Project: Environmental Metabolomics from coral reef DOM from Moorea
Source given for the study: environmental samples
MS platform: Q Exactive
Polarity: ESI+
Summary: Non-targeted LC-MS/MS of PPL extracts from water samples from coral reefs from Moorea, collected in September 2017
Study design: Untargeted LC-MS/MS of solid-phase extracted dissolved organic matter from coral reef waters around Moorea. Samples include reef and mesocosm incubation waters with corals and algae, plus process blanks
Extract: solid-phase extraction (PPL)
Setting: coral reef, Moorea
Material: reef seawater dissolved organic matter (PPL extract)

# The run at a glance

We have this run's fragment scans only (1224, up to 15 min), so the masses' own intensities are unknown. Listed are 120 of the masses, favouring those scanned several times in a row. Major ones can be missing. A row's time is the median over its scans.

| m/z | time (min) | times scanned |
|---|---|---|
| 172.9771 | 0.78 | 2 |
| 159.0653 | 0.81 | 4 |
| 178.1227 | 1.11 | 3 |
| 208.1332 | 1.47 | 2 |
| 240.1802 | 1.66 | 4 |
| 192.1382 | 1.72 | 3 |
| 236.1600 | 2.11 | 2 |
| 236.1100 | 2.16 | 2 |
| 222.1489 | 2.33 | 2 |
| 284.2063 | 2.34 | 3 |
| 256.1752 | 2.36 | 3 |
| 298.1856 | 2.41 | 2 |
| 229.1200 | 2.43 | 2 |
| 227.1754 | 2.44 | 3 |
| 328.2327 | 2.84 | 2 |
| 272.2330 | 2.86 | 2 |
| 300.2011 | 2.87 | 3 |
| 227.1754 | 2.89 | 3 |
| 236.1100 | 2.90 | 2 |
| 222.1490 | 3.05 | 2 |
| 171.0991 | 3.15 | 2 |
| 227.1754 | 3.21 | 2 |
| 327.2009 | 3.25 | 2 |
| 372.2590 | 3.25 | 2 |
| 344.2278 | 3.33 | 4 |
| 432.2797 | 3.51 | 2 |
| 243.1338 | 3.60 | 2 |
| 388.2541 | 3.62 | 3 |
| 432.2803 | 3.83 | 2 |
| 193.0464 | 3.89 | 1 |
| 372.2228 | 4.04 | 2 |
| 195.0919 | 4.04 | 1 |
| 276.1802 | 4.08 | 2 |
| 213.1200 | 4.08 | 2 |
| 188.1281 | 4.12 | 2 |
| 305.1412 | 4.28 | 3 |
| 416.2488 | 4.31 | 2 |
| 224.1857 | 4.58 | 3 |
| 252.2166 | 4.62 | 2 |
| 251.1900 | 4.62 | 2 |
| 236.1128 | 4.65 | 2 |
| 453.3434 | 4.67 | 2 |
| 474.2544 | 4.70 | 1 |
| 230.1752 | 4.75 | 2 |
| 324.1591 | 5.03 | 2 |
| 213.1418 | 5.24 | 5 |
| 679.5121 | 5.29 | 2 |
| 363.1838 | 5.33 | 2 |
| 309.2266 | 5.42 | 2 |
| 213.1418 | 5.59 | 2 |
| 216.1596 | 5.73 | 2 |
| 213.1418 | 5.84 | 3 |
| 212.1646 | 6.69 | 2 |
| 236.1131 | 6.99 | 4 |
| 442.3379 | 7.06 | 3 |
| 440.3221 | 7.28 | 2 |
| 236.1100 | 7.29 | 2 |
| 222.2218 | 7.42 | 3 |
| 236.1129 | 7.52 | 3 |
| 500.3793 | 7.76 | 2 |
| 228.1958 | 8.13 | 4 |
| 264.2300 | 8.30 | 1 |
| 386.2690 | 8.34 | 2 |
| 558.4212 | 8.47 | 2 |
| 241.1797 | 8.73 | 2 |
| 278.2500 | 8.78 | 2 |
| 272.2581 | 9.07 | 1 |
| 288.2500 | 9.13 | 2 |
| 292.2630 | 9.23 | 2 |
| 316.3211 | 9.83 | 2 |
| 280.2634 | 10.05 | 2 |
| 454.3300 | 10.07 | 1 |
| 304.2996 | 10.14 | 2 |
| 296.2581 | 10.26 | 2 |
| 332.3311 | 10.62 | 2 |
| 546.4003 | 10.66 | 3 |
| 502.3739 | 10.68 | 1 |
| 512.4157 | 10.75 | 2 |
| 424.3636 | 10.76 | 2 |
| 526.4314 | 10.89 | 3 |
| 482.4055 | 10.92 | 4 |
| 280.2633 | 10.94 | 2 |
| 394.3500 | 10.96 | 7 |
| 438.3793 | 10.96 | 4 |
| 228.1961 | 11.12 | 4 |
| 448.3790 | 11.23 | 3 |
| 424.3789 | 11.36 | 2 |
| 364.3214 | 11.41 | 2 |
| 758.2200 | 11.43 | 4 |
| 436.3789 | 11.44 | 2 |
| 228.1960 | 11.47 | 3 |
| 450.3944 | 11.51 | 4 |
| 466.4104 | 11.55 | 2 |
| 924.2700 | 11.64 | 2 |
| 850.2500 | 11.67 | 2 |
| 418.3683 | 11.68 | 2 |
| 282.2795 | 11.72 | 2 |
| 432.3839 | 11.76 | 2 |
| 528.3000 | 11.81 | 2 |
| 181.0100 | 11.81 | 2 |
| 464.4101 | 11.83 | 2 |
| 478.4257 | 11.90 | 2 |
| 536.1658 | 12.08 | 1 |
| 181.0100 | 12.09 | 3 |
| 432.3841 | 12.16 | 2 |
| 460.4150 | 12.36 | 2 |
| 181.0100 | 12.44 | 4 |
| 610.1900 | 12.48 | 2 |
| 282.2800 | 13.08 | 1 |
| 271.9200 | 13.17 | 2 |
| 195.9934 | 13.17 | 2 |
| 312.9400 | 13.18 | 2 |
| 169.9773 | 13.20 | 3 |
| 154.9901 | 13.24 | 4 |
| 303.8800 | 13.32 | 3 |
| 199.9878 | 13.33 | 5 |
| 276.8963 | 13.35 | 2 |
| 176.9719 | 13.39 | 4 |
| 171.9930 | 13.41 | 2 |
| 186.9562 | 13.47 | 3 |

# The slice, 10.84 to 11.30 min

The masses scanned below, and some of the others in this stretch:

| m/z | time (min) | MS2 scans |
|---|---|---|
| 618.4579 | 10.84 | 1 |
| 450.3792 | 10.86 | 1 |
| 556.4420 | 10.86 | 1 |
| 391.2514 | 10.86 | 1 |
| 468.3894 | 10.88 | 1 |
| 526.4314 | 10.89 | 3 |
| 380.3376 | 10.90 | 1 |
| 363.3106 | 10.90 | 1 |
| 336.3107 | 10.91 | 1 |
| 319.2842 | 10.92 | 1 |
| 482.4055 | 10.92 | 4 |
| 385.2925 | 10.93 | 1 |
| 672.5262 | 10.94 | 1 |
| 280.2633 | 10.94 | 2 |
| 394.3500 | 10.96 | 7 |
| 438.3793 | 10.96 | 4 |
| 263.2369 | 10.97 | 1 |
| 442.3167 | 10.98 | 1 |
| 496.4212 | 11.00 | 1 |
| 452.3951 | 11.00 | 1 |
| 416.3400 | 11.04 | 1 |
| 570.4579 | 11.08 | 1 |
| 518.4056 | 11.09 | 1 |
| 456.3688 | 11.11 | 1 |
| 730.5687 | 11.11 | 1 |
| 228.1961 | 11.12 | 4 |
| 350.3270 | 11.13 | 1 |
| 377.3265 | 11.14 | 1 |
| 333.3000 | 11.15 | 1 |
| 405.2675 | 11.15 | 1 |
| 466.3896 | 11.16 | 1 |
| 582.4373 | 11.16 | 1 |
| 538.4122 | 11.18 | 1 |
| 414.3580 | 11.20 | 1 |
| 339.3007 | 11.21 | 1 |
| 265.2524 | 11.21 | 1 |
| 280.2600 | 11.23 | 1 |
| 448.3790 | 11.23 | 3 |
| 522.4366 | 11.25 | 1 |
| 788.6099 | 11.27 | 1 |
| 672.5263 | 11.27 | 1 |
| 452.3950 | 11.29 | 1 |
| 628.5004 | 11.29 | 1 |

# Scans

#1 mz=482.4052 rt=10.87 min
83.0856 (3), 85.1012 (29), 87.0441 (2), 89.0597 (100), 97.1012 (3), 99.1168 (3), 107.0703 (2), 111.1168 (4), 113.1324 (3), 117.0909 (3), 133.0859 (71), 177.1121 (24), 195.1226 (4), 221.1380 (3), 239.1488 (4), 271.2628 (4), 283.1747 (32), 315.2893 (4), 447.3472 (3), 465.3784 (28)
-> C25H56NO7+; most likely C25H52O7 as [M+NH4]+. No structure assigned. Estimated probability 0.99. Likely class: Organooxygen compounds.
Annotated peaks: 85.1012: C6H13+; 111.1168: C8H15+; 195.1226: C8H19O5+; 239.1488: C10H23O6+; 283.1747: C12H27O7+; 465.3784: C25H53O7+ (loss of NH3)

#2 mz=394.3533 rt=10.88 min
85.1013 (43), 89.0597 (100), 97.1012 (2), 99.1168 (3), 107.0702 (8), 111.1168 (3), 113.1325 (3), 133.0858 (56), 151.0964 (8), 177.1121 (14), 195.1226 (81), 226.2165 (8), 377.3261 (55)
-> Precursor loses NH3 to 377.3261. Small ions: 133.0858 C6H13O3+, 107.0702 C4H11O3+, 89.0597 C4H9O2+, 85.1013 C6H13+. Possible markers: 133.0858 (polyethylene glycol unit), 89.0597 (polyethylene glycol unit).

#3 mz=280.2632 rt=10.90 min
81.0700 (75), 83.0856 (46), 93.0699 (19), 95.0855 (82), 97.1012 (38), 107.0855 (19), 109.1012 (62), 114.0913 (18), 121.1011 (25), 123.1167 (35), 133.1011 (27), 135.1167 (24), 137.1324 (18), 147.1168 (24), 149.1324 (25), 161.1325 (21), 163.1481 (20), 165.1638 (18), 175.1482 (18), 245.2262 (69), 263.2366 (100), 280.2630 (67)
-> Ion formula C18H34NO+; adduct and structure open. Estimated probability 1.00.
Annotated peaks: 81.0700: C6H9+; 83.0856: C6H11+; 93.0699: C7H9+; 95.0855: C7H11+; 97.1012: C7H13+; 107.0855: C8H11+; 109.1012: C8H13+; 114.0913: C6H12NO+; 121.1011: C9H13+; 123.1167: C9H15+; 133.1011: C10H13+; 135.1167: C10H15+; 137.1324: C10H17+; 147.1168: C11H15+; 149.1324: C11H17+; 163.1481: C12H19+; 165.1638: C12H21+; 245.2262: C18H29+ (loss of H2O + NH3); 263.2366: C18H31O+ (loss of NH3); 280.2630: C18H34NO+ precursor

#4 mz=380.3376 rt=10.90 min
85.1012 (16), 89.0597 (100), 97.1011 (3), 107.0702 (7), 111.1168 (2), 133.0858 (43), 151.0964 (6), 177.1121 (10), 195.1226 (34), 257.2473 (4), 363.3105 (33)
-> Likely 3,6,9,12-Tetraoxatetracosan-1-ol, CCCCCCCCCCCCOCCOCCOCCOCCO or a close isomer (C20H42O5, [M+NH4]+). Estimated probability 0.83. Likely class: Organooxygen compounds.
Annotated peaks: 85.1012: C6H13+; 107.0702: C4H11O3+; 151.0964: C6H15O4+; 195.1226: C8H19O5+; 363.3105: C20H43O5+ (loss of NH3)

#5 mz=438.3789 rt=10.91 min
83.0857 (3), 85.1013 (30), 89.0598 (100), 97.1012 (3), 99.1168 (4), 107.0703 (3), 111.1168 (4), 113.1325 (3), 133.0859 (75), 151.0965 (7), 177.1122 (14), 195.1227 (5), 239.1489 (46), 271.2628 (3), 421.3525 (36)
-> C23H52NO6+; most likely C23H48O6 as [M+NH4]+. No structure assigned. Estimated probability 0.99.
Annotated peaks: 85.1013: C6H13+; 151.0965: C6H15O4+; 195.1227: C8H19O5+; 239.1489: C10H23O6+; 421.3525: C23H49O6+ (loss of NH3)

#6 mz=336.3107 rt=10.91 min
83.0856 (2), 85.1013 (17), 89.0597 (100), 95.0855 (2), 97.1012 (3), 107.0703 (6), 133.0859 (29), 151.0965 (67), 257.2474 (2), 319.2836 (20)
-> Likely Triethylene Glycol Monododecyl Ether, CCCCCCCCCCCCOCCOCCOCCO or a close isomer (C18H38O4, [M+NH4]+). Estimated probability 0.72.
Annotated peaks: 85.1013: C6H13+; 107.0703: C4H11O3+; 151.0965: C6H15O4+; 319.2836: C18H39O4+ (loss of NH3)

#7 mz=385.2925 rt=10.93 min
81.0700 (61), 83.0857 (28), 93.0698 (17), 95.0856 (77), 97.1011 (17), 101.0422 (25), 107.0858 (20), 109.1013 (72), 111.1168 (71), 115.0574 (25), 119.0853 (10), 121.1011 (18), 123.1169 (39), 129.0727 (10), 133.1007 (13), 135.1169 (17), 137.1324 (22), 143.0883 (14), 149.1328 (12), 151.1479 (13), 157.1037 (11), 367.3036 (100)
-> Appears at about the same time as scan 4, and the two masses fit one molecule, C20H42O5, as [M+NH4]+ there and [M+Na]+ here. So this ion is probably C20H42NaO5+.
Annotated peaks: 81.0700: C6H9+; 83.0857: C6H11+; 93.0698: C7H9+; 95.0856: C7H11+; 97.1011: C7H13+; 107.0858: C8H11+; 109.1013: C8H13+; 111.1168: C8H15+; 119.0853: C9H11+; 121.1011: C9H13+; 123.1169: C9H15+; 133.1007: C10H13+; 135.1169: C10H15+; 137.1324: C10H17+; 149.1328: C11H17+; 151.1479: C11H19+

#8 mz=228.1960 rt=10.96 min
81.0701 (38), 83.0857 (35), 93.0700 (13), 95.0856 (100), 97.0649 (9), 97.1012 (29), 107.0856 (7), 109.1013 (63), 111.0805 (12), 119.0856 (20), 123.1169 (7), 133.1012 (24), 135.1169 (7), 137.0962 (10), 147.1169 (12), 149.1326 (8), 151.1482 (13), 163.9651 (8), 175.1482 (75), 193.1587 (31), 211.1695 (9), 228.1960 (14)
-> Ion formula C13H26NO2+; adduct and structure open. Estimated probability 1.00. Likely class: Fatty Acyls.
Annotated peaks: 81.0701: C6H9+; 83.0857: C6H11+; 93.0700: C7H9+; 95.0856: C7H11+; 97.0649: C6H9O+; 97.1012: C7H13+; 107.0856: C8H11+; 109.1013: C8H13+; 111.0805: C7H11O+; 119.0856: C9H11+; 123.1169: C9H15+; 133.1012: C10H13+; 135.1169: C10H15+; 147.1169: C11H15+; 149.1326: C11H17+; 151.1482: C11H19+ (loss of C2H7NO2); 175.1482: C13H19+ (loss of 2 H2O + NH3); 193.1587: C13H21O+ (loss of H2O + NH3); 211.1695: C13H23O2+ (loss of NH3); 228.1960: C13H26NO2+ precursor

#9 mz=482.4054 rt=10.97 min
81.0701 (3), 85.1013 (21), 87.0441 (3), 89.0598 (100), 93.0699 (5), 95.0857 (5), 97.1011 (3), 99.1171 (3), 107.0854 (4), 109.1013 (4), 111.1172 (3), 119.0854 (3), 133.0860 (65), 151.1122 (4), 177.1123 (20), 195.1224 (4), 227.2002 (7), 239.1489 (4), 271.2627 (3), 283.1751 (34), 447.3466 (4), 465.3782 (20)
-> C25H56NO7+; most likely C25H52O7 as [M+NH4]+. No structure assigned. Estimated probability 0.97.
Annotated peaks: 85.1013: C6H13+; 93.0699: C7H9+; 95.0857: C7H11+; 195.1224: C8H19O5+; 227.2002: C14H27O2+; 239.1489: C10H23O6+; 283.1751: C12H27O7+; 465.3782: C25H53O7+ (loss of NH3)

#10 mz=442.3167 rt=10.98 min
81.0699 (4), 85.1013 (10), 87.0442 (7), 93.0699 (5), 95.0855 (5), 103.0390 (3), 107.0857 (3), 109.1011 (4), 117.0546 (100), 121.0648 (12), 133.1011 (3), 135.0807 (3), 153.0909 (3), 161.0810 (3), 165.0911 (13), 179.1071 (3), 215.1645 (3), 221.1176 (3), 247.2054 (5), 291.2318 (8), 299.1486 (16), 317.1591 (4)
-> [M+NH4]+ of C24H40O6; a weak lead is CCCCCCCCCc1ccc(OCCOCCOCCOCC(=O)OC)cc1 or something close to it. Estimated probability 0.52.
Chance of each structure for C24H40O6 [M+NH4]+: 43% CCCCCCCCCc1ccc(OCCOCCOCCOCC(=O)OC)cc1; 4% CCCCCCC(C)(C)c1ccc(OCCOCCOCCOCC(=O)OC)cc1 (in silico); 53% other
Annotated peaks: 81.0699: C6H9+; 85.1013: C6H13+; 87.0442: C4H7O2+; 93.0699: C7H9+; 95.0855: C7H11+; 109.1011: C8H13+; 117.0546: C5H9O3+; 121.0648: C8H9O+; 165.0911: C10H13O2+; 247.2054: C17H27O+; 291.2318: C19H31O2+; 299.1486: C15H23O6+

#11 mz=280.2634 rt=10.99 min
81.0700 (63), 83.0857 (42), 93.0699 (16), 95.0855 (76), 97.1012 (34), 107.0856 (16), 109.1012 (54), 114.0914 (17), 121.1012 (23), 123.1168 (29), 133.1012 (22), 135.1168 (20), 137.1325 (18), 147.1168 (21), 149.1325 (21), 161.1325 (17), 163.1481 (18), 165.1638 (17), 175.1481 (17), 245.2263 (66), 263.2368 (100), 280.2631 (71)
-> Tentatively the lipid FA 18:2 amide (C18H33NO, [M+H]+). Estimated probability 0.65.
Annotated peaks: 81.0700: C6H9+; 83.0857: C6H11+; 93.0699: C7H9+; 95.0855: C7H11+; 97.1012: C7H13+; 107.0856: C8H11+; 109.1012: C8H13+; 114.0914: C6H12NO+; 121.1012: C9H13+; 123.1168: C9H15+; 133.1012: C10H13+; 135.1168: C10H15+; 137.1325: C10H17+; 147.1168: C11H15+; 149.1325: C11H17+; 163.1481: C12H19+; 165.1638: C12H21+; 245.2263: C18H29+ (loss of H2O + NH3); 263.2368: C18H31O+ (loss of NH3); 280.2631: C18H34NO+ precursor

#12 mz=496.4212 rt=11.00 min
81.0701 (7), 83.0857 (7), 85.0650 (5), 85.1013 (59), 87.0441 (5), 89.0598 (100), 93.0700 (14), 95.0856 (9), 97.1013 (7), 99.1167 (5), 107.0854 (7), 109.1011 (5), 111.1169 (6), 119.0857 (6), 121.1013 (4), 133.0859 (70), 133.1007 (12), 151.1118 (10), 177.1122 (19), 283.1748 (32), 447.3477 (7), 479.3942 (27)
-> [M+NH4]+ of C26H54O7; a weak lead is 3,6,9,12,15,18-Hexaoxadotriacontan-1-ol, CCCCCCCCCCCCCCOCCOCCOCCOCCOCCOCCO or something close to it. Estimated probability 0.56.
Annotated peaks: 81.0701: C6H9+; 83.0857: C6H11+; 85.0650: C5H9O+; 85.1013: C6H13+; 87.0441: C4H7O2+; 93.0700: C7H9+; 95.0856: C7H11+; 97.1013: C7H13+; 99.1167: C7H15+; 107.0854: C8H11+; 109.1011: C8H13+; 111.1169: C8H15+; 119.0857: C9H11+; 121.1013: C9H13+; 133.1007: C10H13+; 151.1118: C10H15O+; 283.1748: C12H27O7+; 479.3942: C26H55O7+ (loss of NH3)

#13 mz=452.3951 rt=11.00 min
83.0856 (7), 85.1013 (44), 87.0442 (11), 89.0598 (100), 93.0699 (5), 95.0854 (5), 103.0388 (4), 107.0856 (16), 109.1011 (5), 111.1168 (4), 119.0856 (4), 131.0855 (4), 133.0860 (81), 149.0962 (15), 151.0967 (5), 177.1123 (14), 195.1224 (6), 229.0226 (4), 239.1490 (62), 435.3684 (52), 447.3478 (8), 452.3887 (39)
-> [M+NH4]+ of C24H50O6; a weak lead is CCCCCCCCCCCCCCOCCOCCOCCOCCOCCO or something close to it. Estimated probability 0.52. Likely class: Organooxygen compounds.
Chance of each structure for C24H50O6 [M+NH4]+: 22% CCCCCCCCCCCCCCOCCOCCOCCOCCOCCO; 78% other
Annotated peaks: 83.0856: C6H11+; 85.1013: C6H13+; 87.0442: C4H7O2+; 93.0699: C7H9+; 95.0854: C7H11+; 103.0388: C4H7O3+; 107.0856: C8H11+; 109.1011: C8H13+; 131.0855: C10H11+; 149.0962: C10H13O+; 151.0967: C6H15O4+; 195.1224: C8H19O5+; 239.1490: C10H23O6+; 435.3684: C24H51O6+ (loss of NH3)

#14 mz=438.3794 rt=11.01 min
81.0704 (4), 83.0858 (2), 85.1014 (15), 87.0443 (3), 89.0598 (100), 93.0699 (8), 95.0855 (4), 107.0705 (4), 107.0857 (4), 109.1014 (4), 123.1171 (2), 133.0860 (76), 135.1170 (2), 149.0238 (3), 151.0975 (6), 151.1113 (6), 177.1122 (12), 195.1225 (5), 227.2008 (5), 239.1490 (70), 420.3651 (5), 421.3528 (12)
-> C23H52NO6+; most likely C23H48O6 as [M+NH4]+. No structure assigned. Estimated probability 0.96.
Annotated peaks: 85.1014: C6H13+; 93.0699: C7H9+; 107.0705: C4H11O3+; 107.0857: C8H11+; 151.1113: C10H15O+; 195.1225: C8H19O5+; 227.2008: C14H27O2+; 239.1490: C10H23O6+; 421.3528: C23H49O6+ (loss of NH3)

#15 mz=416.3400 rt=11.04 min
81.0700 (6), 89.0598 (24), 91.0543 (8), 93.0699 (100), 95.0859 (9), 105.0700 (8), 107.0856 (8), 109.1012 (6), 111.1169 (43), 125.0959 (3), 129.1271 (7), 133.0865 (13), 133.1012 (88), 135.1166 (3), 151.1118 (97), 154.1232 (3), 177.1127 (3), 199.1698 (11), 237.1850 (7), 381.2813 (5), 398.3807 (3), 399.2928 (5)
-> Small ions: 151.1118 C10H15O+, 133.1012 C10H13+, 133.0865 C6H13O3+, 129.1271 C8H17O+, 111.1169 C8H15+, 109.1012 C8H13+, 107.0856 C8H11+, 105.0700 C8H9+, 95.0859 C7H11+, 93.0699 C7H9+, 91.0543 C7H7+, 89.0598 C4H9O2+, 81.0700 C6H9+. Possible markers: 89.0598 (polyethylene glycol unit).

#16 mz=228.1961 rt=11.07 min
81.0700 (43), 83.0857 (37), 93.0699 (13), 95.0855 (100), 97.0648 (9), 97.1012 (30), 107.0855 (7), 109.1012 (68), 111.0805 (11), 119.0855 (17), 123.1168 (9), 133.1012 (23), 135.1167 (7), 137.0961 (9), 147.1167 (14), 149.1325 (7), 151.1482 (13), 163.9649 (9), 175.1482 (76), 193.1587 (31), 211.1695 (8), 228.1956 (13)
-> Ion formula C13H26NO2+; adduct and structure open. Estimated probability 1.00.
Annotated peaks: 81.0700: C6H9+; 83.0857: C6H11+; 93.0699: C7H9+; 95.0855: C7H11+; 97.0648: C6H9O+; 97.1012: C7H13+; 107.0855: C8H11+; 109.1012: C8H13+; 111.0805: C7H11O+; 119.0855: C9H11+; 123.1168: C9H15+; 133.1012: C10H13+; 135.1167: C10H15+; 147.1167: C11H15+; 149.1325: C11H17+; 151.1482: C11H19+ (loss of C2H7NO2); 175.1482: C13H19+ (loss of 2 H2O + NH3); 193.1587: C13H21O+ (loss of H2O + NH3); 211.1695: C13H23O2+ (loss of NH3); 228.1956: C13H26NO2+ precursor

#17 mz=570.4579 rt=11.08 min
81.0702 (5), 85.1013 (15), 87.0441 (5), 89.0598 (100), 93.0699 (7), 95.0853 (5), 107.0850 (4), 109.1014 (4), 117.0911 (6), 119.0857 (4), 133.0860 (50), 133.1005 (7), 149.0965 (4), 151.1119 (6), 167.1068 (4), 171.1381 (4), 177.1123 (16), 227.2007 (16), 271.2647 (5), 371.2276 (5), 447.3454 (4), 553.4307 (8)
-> C29H64NO9+; most likely C29H60O9 as [M+NH4]+. No structure assigned. Estimated probability 0.94.
Annotated peaks: 81.0702: C6H9+; 85.1013: C6H13+; 87.0441: C4H7O2+; 89.0598: C4H9O2+; 93.0699: C7H9+; 95.0853: C7H11+; 107.0850: C8H11+; 109.1014: C8H13+; 117.0911: C6H13O2+; 119.0857: C9H11+; 133.0860: C6H13O3+; 133.1005: C10H13+; 149.0965: C10H13O+; 151.1119: C10H15O+; 167.1068: C10H15O2+; 171.1381: C10H19O2+; 177.1123: C8H17O4+; 227.2007: C14H27O2+; 371.2276: C16H35O9+; 553.4307: C29H61O9+ (loss of NH3)

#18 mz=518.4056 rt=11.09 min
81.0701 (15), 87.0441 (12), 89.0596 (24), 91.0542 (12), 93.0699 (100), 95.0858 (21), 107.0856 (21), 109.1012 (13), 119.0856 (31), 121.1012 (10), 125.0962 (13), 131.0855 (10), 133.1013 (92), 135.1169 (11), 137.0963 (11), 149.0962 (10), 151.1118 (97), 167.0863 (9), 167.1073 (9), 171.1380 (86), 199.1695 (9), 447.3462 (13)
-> Ion formula probably C28H56NO7+. Estimated probability 0.60.
Annotated peaks: 81.0701: C6H9+; 87.0441: C4H7O2+; 91.0542: C7H7+; 93.0699: C7H9+; 95.0858: C7H11+; 107.0856: C8H11+; 109.1012: C8H13+; 119.0856: C9H11+; 121.1012: C9H13+; 125.0962: C8H13O+; 131.0855: C10H11+; 133.1013: C10H13+; 135.1169: C10H15+; 137.0963: C9H13O+; 149.0962: C10H13O+; 151.1118: C10H15O+; 167.0863: C13H11+; 167.1073: C10H15O2+; 171.1380: C10H19O2+; 199.1695: C12H23O2+; 447.3462: C28H47O4+

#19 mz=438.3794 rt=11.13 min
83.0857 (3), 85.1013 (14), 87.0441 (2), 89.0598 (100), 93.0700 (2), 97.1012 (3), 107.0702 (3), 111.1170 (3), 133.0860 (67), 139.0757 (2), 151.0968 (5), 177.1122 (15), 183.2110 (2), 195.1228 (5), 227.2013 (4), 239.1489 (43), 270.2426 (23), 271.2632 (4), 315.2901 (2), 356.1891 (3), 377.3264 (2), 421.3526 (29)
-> C23H52NO6+; most likely C23H48O6 as [M+NH4]+. No structure assigned. Estimated probability 0.97.
Annotated peaks: 85.1013: C6H13+; 151.0968: C6H15O4+; 195.1228: C8H19O5+; 239.1489: C10H23O6+; 421.3526: C23H49O6+ (loss of NH3)

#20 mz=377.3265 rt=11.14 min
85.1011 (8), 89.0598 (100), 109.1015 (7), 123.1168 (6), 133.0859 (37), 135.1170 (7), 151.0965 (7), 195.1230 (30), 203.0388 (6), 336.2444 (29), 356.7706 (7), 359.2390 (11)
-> [M+H]+ of C21H44O5; a weak lead is 2-[2-[2-(2-tridecoxyethoxy)ethoxy]ethoxy]ethanol, CCCCCCCCCCCCCOCCOCCOCCOCCO or something close to it. Estimated probability 0.58. Likely class: Organooxygen compounds.
Annotated peaks: 85.1011: C6H13+; 109.1015: C8H13+; 123.1168: C9H15+; 135.1170: C10H15+; 151.0965: C6H15O4+; 195.1230: C8H19O5+

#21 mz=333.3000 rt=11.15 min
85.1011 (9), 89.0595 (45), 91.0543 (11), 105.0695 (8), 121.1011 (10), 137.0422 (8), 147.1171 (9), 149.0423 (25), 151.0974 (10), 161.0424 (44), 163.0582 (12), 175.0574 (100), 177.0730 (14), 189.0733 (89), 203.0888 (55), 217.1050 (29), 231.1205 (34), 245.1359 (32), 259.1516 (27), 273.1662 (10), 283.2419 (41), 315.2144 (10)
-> C19H41O4+; most likely C19H40O4 as [M+H]+. No structure assigned.

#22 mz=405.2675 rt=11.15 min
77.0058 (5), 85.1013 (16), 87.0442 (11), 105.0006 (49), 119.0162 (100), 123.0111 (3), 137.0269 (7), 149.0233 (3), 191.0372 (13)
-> C21H41O5S+; most likely C21H40O5S as [M+H]+. No structure assigned. Estimated probability 0.81.
Annotated peaks: 77.0058: C2H5OS+; 85.1013: C6H13+; 87.0442: C4H7O2+; 105.0006: C3H5O2S+; 119.0162: C4H7O2S+; 137.0269: C4H9O3S+; 191.0372: C7H11O4S+

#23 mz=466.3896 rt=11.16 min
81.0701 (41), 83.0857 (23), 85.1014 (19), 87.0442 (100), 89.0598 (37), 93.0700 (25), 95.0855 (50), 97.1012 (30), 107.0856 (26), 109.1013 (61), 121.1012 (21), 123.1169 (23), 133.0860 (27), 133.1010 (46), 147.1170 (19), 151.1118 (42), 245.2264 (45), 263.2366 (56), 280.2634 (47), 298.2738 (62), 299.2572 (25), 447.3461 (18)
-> Ion formula probably C28H52NO4+. Estimated probability 0.83.
Annotated peaks: 81.0701: C6H9+; 83.0857: C6H11+; 85.1014: C6H13+; 87.0442: C4H7O2+; 93.0700: C7H9+; 95.0855: C7H11+; 97.1012: C7H13+; 107.0856: C8H11+; 109.1013: C8H13+; 121.1012: C9H13+; 123.1169: C9H15+; 133.1010: C10H13+; 147.1170: C11H15+; 151.1118: C10H15O+; 245.2264: C18H29+; 263.2366: C18H31O+; 280.2634: C18H34NO+; 298.2738: C18H36NO2+; 299.2572: C18H35O3+

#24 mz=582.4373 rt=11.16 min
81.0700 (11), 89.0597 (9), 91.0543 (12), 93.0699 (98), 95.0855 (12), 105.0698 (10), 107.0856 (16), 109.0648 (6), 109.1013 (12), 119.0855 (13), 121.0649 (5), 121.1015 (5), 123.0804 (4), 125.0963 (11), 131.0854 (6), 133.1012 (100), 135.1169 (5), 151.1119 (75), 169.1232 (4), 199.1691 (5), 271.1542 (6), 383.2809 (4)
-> Ion formula probably C33H60NO7+. Estimated probability 0.60.
Annotated peaks: 81.0700: C6H9+; 91.0543: C7H7+; 93.0699: C7H9+; 95.0855: C7H11+; 105.0698: C8H9+; 107.0856: C8H11+; 109.0648: C7H9O+; 109.1013: C8H13+; 119.0855: C9H11+; 121.0649: C8H9O+; 121.1015: C9H13+; 123.0804: C8H11O+; 125.0963: C8H13O+; 131.0854: C10H11+; 133.1012: C10H13+; 135.1169: C10H15+; 151.1119: C10H15O+; 169.1232: C10H17O2+; 199.1691: C12H23O2+; 271.1542: C14H23O5+

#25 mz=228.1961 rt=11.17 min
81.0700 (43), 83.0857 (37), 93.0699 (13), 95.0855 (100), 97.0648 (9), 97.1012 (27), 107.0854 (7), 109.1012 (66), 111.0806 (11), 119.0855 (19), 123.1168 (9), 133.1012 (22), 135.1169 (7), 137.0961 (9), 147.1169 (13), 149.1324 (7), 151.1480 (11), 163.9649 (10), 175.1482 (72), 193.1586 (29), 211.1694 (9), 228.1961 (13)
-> Ion formula C13H26NO2+; adduct and structure open. Estimated probability 1.00.
Annotated peaks: 81.0700: C6H9+; 83.0857: C6H11+; 93.0699: C7H9+; 95.0855: C7H11+; 97.0648: C6H9O+; 97.1012: C7H13+; 107.0854: C8H11+; 109.1012: C8H13+; 111.0806: C7H11O+; 119.0855: C9H11+; 123.1168: C9H15+; 133.1012: C10H13+; 135.1169: C10H15+; 147.1169: C11H15+; 149.1324: C11H17+; 151.1480: C11H19+ (loss of C2H7NO2); 175.1482: C13H19+ (loss of 2 H2O + NH3); 193.1586: C13H21O+ (loss of H2O + NH3); 211.1694: C13H23O2+ (loss of NH3); 228.1961: C13H26NO2+ precursor

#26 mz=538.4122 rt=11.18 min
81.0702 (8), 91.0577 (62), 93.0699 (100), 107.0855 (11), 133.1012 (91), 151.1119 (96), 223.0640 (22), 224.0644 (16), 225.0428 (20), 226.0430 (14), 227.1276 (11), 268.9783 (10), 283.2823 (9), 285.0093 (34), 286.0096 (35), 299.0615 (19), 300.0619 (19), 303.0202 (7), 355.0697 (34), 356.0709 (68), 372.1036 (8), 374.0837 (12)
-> Small ions: 151.1119 C10H15O+, 133.1012 C10H13+, 107.0855 C8H11+, 93.0699 C7H9+, 81.0702 C6H9+.

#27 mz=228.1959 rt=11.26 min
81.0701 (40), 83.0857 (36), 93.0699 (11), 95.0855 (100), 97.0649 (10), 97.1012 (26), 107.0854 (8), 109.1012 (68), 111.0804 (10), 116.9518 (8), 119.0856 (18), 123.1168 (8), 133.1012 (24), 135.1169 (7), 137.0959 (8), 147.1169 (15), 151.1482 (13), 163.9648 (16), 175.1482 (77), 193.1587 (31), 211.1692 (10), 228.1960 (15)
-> Ion formula C13H26NO2+; adduct and structure open. Estimated probability 1.00.
Annotated peaks: 81.0701: C6H9+; 83.0857: C6H11+; 93.0699: C7H9+; 95.0855: C7H11+; 97.0649: C6H9O+; 97.1012: C7H13+; 107.0854: C8H11+; 109.1012: C8H13+; 111.0804: C7H11O+; 119.0856: C9H11+; 123.1168: C9H15+; 133.1012: C10H13+; 135.1169: C10H15+; 147.1169: C11H15+; 151.1482: C11H19+ (loss of C2H7NO2); 175.1482: C13H19+ (loss of 2 H2O + NH3); 193.1587: C13H21O+ (loss of H2O + NH3); 211.1692: C13H23O2+ (loss of NH3); 228.1960: C13H26NO2+ precursor

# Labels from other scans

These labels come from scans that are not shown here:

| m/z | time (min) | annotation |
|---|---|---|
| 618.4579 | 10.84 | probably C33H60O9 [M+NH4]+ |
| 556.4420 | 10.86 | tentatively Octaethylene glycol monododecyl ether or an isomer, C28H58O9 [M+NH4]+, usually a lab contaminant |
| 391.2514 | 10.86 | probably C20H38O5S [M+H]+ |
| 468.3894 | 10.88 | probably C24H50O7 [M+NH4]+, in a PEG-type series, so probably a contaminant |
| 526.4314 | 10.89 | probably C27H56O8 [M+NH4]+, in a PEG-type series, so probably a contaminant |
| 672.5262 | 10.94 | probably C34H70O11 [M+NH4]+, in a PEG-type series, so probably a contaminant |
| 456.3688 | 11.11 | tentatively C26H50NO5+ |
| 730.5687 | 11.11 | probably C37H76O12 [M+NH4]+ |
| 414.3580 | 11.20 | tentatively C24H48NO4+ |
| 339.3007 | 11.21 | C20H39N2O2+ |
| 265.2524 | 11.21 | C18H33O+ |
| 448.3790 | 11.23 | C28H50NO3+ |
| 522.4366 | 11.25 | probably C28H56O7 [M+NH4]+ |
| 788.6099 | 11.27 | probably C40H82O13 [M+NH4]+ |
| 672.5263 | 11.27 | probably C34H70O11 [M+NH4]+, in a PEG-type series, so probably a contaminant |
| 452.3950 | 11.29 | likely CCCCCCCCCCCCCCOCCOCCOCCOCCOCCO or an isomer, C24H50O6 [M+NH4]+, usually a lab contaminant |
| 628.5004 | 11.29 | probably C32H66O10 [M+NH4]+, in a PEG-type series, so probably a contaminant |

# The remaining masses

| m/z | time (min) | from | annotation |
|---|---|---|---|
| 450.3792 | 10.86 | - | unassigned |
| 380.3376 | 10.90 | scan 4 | likely 3,6,9,12-Tetraoxatetracosan-1-ol or an isomer, C20H42O5 [M+NH4]+, usually a lab contaminant |
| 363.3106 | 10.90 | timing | probably [M+H]+ of the molecule that gives 380.3376 (likely 3,6,9,12-Tetraoxatetracosan-1-ol or an isomer), usually a lab contaminant |
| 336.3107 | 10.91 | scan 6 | likely Triethylene Glycol Monododecyl Ether or an isomer, C18H38O4 [M+NH4]+, usually a lab contaminant |
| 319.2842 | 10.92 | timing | probably [M+H]+ of the molecule that gives 336.3107 (likely Triethylene Glycol Monododecyl Ether or an isomer), usually a lab contaminant |
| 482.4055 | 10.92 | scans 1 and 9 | probably C25H52O7 [M+NH4]+, in a PEG-type series, so probably a contaminant |
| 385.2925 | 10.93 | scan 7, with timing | probably [M+Na]+ of the molecule that gives 380.3376 (likely 3,6,9,12-Tetraoxatetracosan-1-ol or an isomer), usually a lab contaminant |
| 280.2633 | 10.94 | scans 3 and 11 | tentatively FA 18:2 amide, C18H33NO [M+H]+ |
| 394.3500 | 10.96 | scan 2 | unassigned |
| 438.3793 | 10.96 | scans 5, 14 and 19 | probably C23H48O6 [M+NH4]+, in a PEG-type series, so probably a contaminant |
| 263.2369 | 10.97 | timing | probably [M+H-NH3]+ of the molecule that gives 280.2633 (tentatively FA 18:2 amide) |
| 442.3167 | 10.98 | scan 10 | tentatively CCCCCCCCCc1ccc(OCCOCCOCCOCC(=O)OC)cc1 or an isomer, C24H40O6 [M+NH4]+, usually a lab contaminant |
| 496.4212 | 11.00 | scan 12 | tentatively 3,6,9,12,15,18-Hexaoxadotriacontan-1-ol or an isomer, C26H54O7 [M+NH4]+, usually a lab contaminant |
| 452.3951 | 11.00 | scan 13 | tentatively CCCCCCCCCCCCCCOCCOCCOCCOCCOCCO or an isomer, C24H50O6 [M+NH4]+, usually a lab contaminant |
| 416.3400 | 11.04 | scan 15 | unassigned |
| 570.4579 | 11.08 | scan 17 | probably C29H60O9 [M+NH4]+, in a PEG-type series, so probably a contaminant |
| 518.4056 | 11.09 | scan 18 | tentatively C28H56NO7+ |
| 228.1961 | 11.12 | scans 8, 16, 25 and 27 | C13H26NO2+ |
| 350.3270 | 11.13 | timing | probably [M+NH4]+ of the molecule that gives 333.3000 (C19H40O4) |
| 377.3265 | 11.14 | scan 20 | tentatively 2-[2-[2-(2-tridecoxyethoxy)ethoxy]ethoxy]ethanol or an isomer, C21H44O5 [M+H]+, usually a lab contaminant |
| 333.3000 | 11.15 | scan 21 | probably C19H40O4 [M+H]+ |
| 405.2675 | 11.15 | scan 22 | probably C21H40O5S [M+H]+ |
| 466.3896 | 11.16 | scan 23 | tentatively C28H52NO4+ |
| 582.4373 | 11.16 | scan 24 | tentatively C33H60NO7+ |
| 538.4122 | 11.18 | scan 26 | unassigned |
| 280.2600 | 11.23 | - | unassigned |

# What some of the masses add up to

- At 10.90 min, 3 masses probably come from one molecule, likely 3,6,9,12-Tetraoxatetracosan-1-ol or an isomer (C20H42O5), usually a lab contaminant: 380.3376 [M+NH4]+, 363.3106 [M+H]+ and 385.2925 [M+Na]+.
- At 10.91 min, 2 masses probably come from one molecule, likely Triethylene Glycol Monododecyl Ether or an isomer (C18H38O4), usually a lab contaminant: 336.3107 [M+NH4]+ and 319.2842 [M+H]+.
- At 10.94 min, 2 masses probably come from one molecule, tentatively FA 18:2 amide (C18H33NO): 280.2633 [M+H]+ and 263.2369 [M+H-NH3]+.
- At 11.15 min, 2 masses probably come from one molecule, C19H40O4: 333.3000 [M+H]+ and 350.3270 [M+NH4]+.